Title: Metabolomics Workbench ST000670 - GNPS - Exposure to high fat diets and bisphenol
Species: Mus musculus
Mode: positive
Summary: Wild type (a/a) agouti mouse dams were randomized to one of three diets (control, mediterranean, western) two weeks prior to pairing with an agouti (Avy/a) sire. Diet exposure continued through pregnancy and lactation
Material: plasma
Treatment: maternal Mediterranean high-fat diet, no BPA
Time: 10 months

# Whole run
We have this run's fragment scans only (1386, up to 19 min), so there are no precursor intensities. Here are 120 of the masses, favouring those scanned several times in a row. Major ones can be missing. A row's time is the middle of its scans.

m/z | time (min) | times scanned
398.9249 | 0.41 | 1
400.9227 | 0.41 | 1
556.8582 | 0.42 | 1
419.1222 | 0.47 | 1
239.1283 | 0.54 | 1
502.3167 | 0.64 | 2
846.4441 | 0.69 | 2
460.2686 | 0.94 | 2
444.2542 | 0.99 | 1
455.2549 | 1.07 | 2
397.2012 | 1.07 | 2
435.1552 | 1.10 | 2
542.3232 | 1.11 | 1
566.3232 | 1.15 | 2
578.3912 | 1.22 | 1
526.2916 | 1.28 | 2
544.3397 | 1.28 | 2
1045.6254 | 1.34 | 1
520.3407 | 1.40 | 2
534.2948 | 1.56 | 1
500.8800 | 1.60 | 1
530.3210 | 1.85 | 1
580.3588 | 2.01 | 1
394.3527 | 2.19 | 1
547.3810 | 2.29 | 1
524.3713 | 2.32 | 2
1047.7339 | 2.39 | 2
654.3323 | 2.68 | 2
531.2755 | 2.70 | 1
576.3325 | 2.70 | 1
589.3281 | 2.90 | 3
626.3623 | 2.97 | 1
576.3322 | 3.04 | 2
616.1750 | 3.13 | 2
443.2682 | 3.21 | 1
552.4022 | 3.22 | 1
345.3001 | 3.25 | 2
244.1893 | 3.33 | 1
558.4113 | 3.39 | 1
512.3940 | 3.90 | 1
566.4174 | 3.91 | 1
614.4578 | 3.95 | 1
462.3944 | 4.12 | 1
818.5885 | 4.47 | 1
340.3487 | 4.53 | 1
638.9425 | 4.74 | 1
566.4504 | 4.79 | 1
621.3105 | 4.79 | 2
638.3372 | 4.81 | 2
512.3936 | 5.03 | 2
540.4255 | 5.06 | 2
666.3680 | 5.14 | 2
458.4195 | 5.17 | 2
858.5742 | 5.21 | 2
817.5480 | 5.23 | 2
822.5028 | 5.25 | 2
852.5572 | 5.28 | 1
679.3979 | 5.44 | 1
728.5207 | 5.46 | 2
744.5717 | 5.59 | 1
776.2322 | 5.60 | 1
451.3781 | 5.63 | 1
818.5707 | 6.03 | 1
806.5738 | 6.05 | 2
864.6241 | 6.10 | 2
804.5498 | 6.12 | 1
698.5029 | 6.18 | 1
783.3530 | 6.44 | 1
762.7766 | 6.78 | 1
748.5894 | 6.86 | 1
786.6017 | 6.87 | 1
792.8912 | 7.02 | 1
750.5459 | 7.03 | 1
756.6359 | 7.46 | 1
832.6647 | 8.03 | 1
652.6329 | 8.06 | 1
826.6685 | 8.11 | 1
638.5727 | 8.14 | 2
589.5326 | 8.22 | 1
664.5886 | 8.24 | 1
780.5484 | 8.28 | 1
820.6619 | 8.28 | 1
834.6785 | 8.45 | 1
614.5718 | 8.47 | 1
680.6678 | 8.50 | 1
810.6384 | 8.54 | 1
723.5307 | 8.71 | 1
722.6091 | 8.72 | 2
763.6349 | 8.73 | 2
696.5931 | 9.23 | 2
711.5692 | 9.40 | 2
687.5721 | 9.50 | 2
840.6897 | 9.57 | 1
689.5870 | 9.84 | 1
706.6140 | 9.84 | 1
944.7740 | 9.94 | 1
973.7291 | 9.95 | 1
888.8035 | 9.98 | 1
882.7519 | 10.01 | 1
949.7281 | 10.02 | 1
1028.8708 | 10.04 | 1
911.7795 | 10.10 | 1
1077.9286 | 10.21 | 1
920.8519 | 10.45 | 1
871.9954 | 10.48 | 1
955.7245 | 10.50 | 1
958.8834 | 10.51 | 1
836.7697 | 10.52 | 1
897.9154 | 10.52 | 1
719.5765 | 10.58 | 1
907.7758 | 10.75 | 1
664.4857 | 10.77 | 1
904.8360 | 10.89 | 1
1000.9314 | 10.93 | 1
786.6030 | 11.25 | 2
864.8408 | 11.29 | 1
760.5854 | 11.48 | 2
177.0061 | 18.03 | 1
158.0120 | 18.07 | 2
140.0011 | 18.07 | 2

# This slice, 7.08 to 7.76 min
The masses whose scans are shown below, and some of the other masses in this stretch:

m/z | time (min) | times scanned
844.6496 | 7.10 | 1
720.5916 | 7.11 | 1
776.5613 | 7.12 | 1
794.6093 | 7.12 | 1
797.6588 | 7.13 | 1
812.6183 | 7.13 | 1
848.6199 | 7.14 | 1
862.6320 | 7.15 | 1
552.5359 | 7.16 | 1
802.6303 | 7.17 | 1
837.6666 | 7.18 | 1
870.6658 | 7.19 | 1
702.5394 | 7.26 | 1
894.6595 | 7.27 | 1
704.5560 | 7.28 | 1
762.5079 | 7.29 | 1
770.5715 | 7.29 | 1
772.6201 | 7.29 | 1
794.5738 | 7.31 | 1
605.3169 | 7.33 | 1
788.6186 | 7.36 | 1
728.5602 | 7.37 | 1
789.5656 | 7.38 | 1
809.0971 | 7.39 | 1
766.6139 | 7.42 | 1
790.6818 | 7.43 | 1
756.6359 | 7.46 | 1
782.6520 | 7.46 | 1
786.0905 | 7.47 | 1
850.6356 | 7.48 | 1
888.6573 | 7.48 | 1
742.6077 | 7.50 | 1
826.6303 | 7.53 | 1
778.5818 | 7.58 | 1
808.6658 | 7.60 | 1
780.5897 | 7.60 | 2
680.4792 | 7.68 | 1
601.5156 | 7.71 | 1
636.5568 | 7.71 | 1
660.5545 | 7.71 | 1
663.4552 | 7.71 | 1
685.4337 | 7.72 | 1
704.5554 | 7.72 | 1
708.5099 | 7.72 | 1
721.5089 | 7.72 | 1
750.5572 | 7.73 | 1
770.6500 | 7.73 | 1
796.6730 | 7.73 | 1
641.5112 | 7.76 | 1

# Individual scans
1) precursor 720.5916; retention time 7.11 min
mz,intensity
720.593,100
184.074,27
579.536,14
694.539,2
Probably PC O-32:0, C40H82NO7P, as [M+H]+. (p = 0.81).
Annotated peaks:
- 184.074 C5H15NO4P+
- 579.536 C37H71O4+
- 720.593 C40H83NO7P+ (precursor)

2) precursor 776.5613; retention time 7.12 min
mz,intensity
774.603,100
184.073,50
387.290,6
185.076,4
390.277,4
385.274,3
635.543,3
Ion formula probably C45H79NO7P+. A better scan would help confirm this.

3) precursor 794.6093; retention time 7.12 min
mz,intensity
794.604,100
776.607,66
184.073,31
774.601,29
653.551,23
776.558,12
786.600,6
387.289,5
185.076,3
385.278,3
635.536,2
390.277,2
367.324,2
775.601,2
Ion formula probably C46H85NO7P+.

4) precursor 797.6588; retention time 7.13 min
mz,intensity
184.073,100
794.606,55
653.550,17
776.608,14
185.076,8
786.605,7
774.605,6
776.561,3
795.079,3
Ion formula probably C46H90N2O6P+. (p = 0.86).
Annotated peaks:
- 184.073 C5H15NO4P+

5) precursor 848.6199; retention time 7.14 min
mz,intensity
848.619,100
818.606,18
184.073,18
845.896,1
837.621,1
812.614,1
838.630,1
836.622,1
Ion formula probably C49H87NO8P+. (p = 0.89).
Annotated peaks:
- 184.073 C5H15NO4P+
- 818.606 C48H85NO7P+ loss of CH2O
- 848.619 C49H87NO8P+ (precursor)

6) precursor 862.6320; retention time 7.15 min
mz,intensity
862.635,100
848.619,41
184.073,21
Ion formula probably C50H89NO8P+. (p = 0.59).
Annotated peaks:
- 184.073 C5H15NO4P+
- 848.619 C49H87NO8P+ loss of CH2
- 862.635 C50H89NO8P+ (precursor)

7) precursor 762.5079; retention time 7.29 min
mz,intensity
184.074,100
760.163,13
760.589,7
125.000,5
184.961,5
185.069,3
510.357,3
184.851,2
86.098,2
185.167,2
The ion is C43H73NO8P+. (p = 0.97).
Annotated peaks:
- 125.000 C2H6O4P+
- 184.074 C5H15NO4P+

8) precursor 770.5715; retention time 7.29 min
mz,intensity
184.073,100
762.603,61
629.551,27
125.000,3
The ion is C43H81NO8P+. (p = 0.99). Class: Glycerophospholipids.
Annotated peaks:
- 184.073 C5H15NO4P+
- 629.551 C41H73O4+ loss of C2H8NO4P

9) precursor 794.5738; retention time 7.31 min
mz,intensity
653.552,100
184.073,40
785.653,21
Ion formula probably C45H81NO8P+. (p = 0.84).
Annotated peaks:
- 184.073 C5H15NO4P+
- 653.552 C43H73O4+ loss of C2H8NO4P

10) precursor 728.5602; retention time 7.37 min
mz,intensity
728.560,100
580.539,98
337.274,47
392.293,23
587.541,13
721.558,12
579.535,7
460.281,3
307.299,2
C41H79NO7P+; most likely C41H78NO7P as [M+H]+. No structure assigned. (p = 0.90).
Annotated peaks:
- 337.274 C21H37O3+
- 579.535 C37H71O4+ loss of C4H8NO3P
- 587.541 C39H71O3+ loss of C2H8NO4P
- 728.560 C41H79NO7P+ (precursor)

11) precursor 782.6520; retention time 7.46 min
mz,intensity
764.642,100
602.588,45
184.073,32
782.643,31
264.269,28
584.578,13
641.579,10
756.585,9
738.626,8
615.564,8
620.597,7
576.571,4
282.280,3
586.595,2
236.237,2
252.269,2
Losses from the precursor: H2O to 764.642, C6H12O6 to 602.588.

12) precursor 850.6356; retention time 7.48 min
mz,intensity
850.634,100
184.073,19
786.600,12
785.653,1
C49H89NO8P+; most likely C49H88NO8P as [M+H]+. No structure assigned. (p = 0.81).
Annotated peaks:
- 184.073 C5H15NO4P+
- 786.600 C44H85NO8P+ loss of C5H4
- 850.634 C49H89NO8P+ (precursor)

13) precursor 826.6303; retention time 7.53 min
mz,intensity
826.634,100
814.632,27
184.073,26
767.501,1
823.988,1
C47H89NO8P+; most likely C47H88NO8P as [M+H]+. No structure assigned. (p = 0.73). Class: Glycerophospholipids. A better scan would help confirm this.
Annotated peaks:
- 184.073 C5H15NO4P+
- 826.634 C47H89NO8P+ (precursor)

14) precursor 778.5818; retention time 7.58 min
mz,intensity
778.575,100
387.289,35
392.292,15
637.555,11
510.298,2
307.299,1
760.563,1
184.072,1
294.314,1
A weak lead: PE O-40:6, C45H80NO7P, [M+H]+. (p = 0.55).
Annotated peaks:
- 387.289 C25H39O3+
- 510.298 C27H45NO6P+
- 778.575 C45H81NO7P+ (precursor)

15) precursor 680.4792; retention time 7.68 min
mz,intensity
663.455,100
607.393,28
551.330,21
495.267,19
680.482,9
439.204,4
[M+NH4]+ of C42H63O4P, probably Tris(2,4-di-tert-butylphenyl)phosphate, CC(C)(C)c1ccc(OP(=O)(Oc2ccc(C(C)(C)C)cc2C(C)(C)C)Oc2ccc(C(C)(C)C)cc2C(C)(C)C)c(C(C)(C)C)c1. (p = 0.73).
Chance of each structure for C42H63O4P [M+NH4]+:
- 0.73 Tris(2,4-di-tert-butylphenyl)phosphate, CC(C)(C)c1ccc(OP(=O)(Oc2ccc(C(C)(C)C)cc2C(C)(C)C)Oc2ccc(C(C)(C)C)cc2C(C)(C)C)c(C(C)(C)C)c1
- 0.04 tris(3,5-ditert-butylphenyl) phosphate, CC(C)(C)c1cc(OP(=O)(Oc2cc(C(C)(C)C)cc(C(C)(C)C)c2)Oc2cc(C(C)(C)C)cc(C(C)(C)C)c2)cc(C(C)(C)C)c1
- 0.23 not listed
Annotated peaks:
- 439.204 C26H32O4P+
- 495.267 C30H40O4P+ loss of C12H27N
- 551.330 C34H48O4P+ loss of C8H19N
- 607.393 C38H56O4P+ loss of C4H11N
- 663.455 C42H64O4P+ loss of NH3
- 680.482 C42H67NO4P+ (precursor)

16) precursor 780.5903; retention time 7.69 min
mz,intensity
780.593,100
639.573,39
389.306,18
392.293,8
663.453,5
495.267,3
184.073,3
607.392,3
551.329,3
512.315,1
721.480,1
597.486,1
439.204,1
The ion is C45H83NO7P+. (p = 1.00).
Annotated peaks:
- 184.073 C5H15NO4P+
- 389.306 C25H41O3+
- 639.573 C43H75O3+ loss of C2H8NO4P
- 780.593 C45H83NO7P+ (precursor)

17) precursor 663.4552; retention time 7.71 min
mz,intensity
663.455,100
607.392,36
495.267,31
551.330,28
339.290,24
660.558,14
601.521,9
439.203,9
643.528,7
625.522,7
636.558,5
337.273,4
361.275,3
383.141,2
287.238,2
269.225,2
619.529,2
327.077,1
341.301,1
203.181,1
Appears at about the same time as scan 15, and together they fit one molecule, C42H63O4P, as [M+NH4]+ there and [M+H]+ here. [M+H]+ of C42H63O4P, probably Tris(2,4-di-tert-butylphenyl)phosphate, CC(C)(C)c1ccc(OP(=O)(Oc2ccc(C(C)(C)C)cc2C(C)(C)C)Oc2ccc(C(C)(C)C)cc2C(C)(C)C)c(C(C)(C)C)c1. (p = 0.72).
Chance of each structure for C42H63O4P [M+H]+:
- 0.72 Tris(2,4-di-tert-butylphenyl)phosphate, CC(C)(C)c1ccc(OP(=O)(Oc2ccc(C(C)(C)C)cc2C(C)(C)C)Oc2ccc(C(C)(C)C)cc2C(C)(C)C)c(C(C)(C)C)c1
- 0.04 tris(3,5-ditert-butylphenyl) phosphate, CC(C)(C)c1cc(OP(=O)(Oc2cc(C(C)(C)C)cc(C(C)(C)C)c2)Oc2cc(C(C)(C)C)cc(C(C)(C)C)c2)cc(C(C)(C)C)c1
- 0.24 not listed
Annotated peaks:
- 269.225 C20H29+
- 287.238 C20H31O+
- 383.141 C22H24O4P+
- 439.203 C26H32O4P+
- 495.267 C30H40O4P+ loss of C12H24
- 551.330 C34H48O4P+ loss of C8H16
- 607.392 C38H56O4P+ loss of C4H8
- 663.455 C42H64O4P+ (precursor)

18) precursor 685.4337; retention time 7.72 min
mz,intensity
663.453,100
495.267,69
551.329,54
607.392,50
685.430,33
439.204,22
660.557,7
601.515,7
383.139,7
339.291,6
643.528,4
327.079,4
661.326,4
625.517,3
Elutes with scan 15, and together they fit one molecule, C42H63O4P, as [M+NH4]+ there and [M+Na]+ here. That would make the ion C42H63NaO4P+.

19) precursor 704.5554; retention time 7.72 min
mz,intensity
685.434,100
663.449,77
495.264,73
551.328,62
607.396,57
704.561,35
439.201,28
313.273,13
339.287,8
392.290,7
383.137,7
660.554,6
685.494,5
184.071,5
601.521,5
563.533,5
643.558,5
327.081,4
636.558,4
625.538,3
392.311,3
The ion is C39H79NO7P+. Some main peaks are unassigned, so the spectrum may be mixed.

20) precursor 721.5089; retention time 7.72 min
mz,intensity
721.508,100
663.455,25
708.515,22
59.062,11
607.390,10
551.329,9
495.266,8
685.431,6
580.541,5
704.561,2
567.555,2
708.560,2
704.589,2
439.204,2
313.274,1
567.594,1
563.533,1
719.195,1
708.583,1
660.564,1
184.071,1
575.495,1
Ion formula probably C44H70N2O4P+. Another ion of the same compound would help confirm this. (p = 0.86).
Annotated peaks:
- 439.204 C26H32O4P+
- 495.266 C30H40O4P+
- 551.329 C34H48O4P+ loss of C10H22N2
- 563.533 C39H67N2+ loss of C5H3O4P
- 607.390 C38H56O4P+ loss of C6H14N2
- 663.455 C42H64O4P+ loss of C2H6N2
- 721.508 C44H70N2O4P+ (precursor)

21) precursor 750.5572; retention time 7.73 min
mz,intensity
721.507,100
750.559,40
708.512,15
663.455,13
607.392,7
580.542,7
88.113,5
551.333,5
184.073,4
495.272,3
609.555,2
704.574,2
Losses from the precursor: C3H6 to 708.512. Low-mass fragments fit 88.113 C5H14N+.

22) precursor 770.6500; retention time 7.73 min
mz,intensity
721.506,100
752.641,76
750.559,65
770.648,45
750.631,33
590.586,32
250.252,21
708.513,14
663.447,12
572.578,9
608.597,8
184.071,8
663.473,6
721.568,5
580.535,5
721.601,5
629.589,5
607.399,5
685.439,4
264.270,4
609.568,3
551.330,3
The ion is C45H88NO8+.

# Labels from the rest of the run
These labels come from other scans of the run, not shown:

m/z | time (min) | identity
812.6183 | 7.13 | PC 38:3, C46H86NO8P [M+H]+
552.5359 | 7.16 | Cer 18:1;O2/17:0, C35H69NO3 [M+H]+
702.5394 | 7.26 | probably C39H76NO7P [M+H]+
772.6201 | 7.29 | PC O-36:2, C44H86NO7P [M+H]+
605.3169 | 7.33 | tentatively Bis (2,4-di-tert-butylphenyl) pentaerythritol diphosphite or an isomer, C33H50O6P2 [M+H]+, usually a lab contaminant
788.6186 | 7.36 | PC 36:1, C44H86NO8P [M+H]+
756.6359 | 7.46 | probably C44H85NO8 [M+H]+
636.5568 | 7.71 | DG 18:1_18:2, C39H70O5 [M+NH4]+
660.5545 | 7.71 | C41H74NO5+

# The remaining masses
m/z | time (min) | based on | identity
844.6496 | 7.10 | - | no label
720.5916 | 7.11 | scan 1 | likely PC O-32:0, C40H82NO7P [M+H]+
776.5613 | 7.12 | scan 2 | tentatively C45H79NO7P+
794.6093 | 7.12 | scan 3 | tentatively C46H85NO7P+
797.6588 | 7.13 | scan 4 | tentatively C46H90N2O6P+
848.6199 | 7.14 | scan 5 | tentatively C49H87NO8P+
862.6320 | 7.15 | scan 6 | tentatively C50H89NO8P+
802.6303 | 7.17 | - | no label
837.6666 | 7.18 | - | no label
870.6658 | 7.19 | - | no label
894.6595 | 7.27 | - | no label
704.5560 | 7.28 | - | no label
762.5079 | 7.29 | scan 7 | C43H73NO8P+
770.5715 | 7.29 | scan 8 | C43H81NO8P+
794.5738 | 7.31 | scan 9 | tentatively C45H81NO8P+
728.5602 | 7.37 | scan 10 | probably C41H78NO7P [M+H]+
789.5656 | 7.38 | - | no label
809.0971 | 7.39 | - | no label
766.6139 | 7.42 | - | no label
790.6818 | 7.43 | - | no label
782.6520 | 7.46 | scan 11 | no label
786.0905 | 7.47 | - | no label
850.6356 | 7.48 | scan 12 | probably C49H88NO8P [M+H]+
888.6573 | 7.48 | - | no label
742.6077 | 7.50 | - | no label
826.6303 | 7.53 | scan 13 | probably C47H88NO8P [M+H]+
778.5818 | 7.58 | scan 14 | tentatively PE O-40:6, C45H80NO7P [M+H]+
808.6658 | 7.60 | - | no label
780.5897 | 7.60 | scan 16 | C45H83NO7P+
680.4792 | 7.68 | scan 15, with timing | probably [M+NH4]+ of the molecule that gives 663.4552 (likely Tris(2,4-di-tert-butylphenyl)phosphate), usually a lab contaminant
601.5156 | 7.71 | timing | probably [M+H-H2O]+ of the molecule that gives 636.5568 (DG 18:1_18:2)
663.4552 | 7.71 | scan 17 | likely Tris(2,4-di-tert-butylphenyl)phosphate, C42H63O4P [M+H]+, usually a lab contaminant
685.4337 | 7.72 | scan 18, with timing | probably [M+Na]+ of the molecule that gives 663.4552 (likely Tris(2,4-di-tert-butylphenyl)phosphate), usually a lab contaminant
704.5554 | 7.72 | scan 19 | probably C39H79NO7P+ (the spectrum may be mixed)
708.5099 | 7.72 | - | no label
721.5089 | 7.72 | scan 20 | tentatively C44H70N2O4P+
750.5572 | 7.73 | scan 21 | no label
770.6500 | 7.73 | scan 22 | probably C45H88NO8+
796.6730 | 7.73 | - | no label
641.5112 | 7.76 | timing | probably [M+Na]+ of the molecule that gives 636.5568 (DG 18:1_18:2)

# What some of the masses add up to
- At 7.71 min, 3 masses probably come from one molecule, DG 18:1_18:2 (C39H70O5): 636.5568 [M+NH4]+, 641.5112 [M+Na]+ and 601.5156 [M+H-H2O]+.
- At 7.71 min, 3 masses probably come from one molecule, likely Tris(2,4-di-tert-butylphenyl)phosphate (C42H63O4P), usually a lab contaminant: 663.4552 [M+H]+, 685.4337 [M+Na]+ and 680.4792 [M+NH4]+.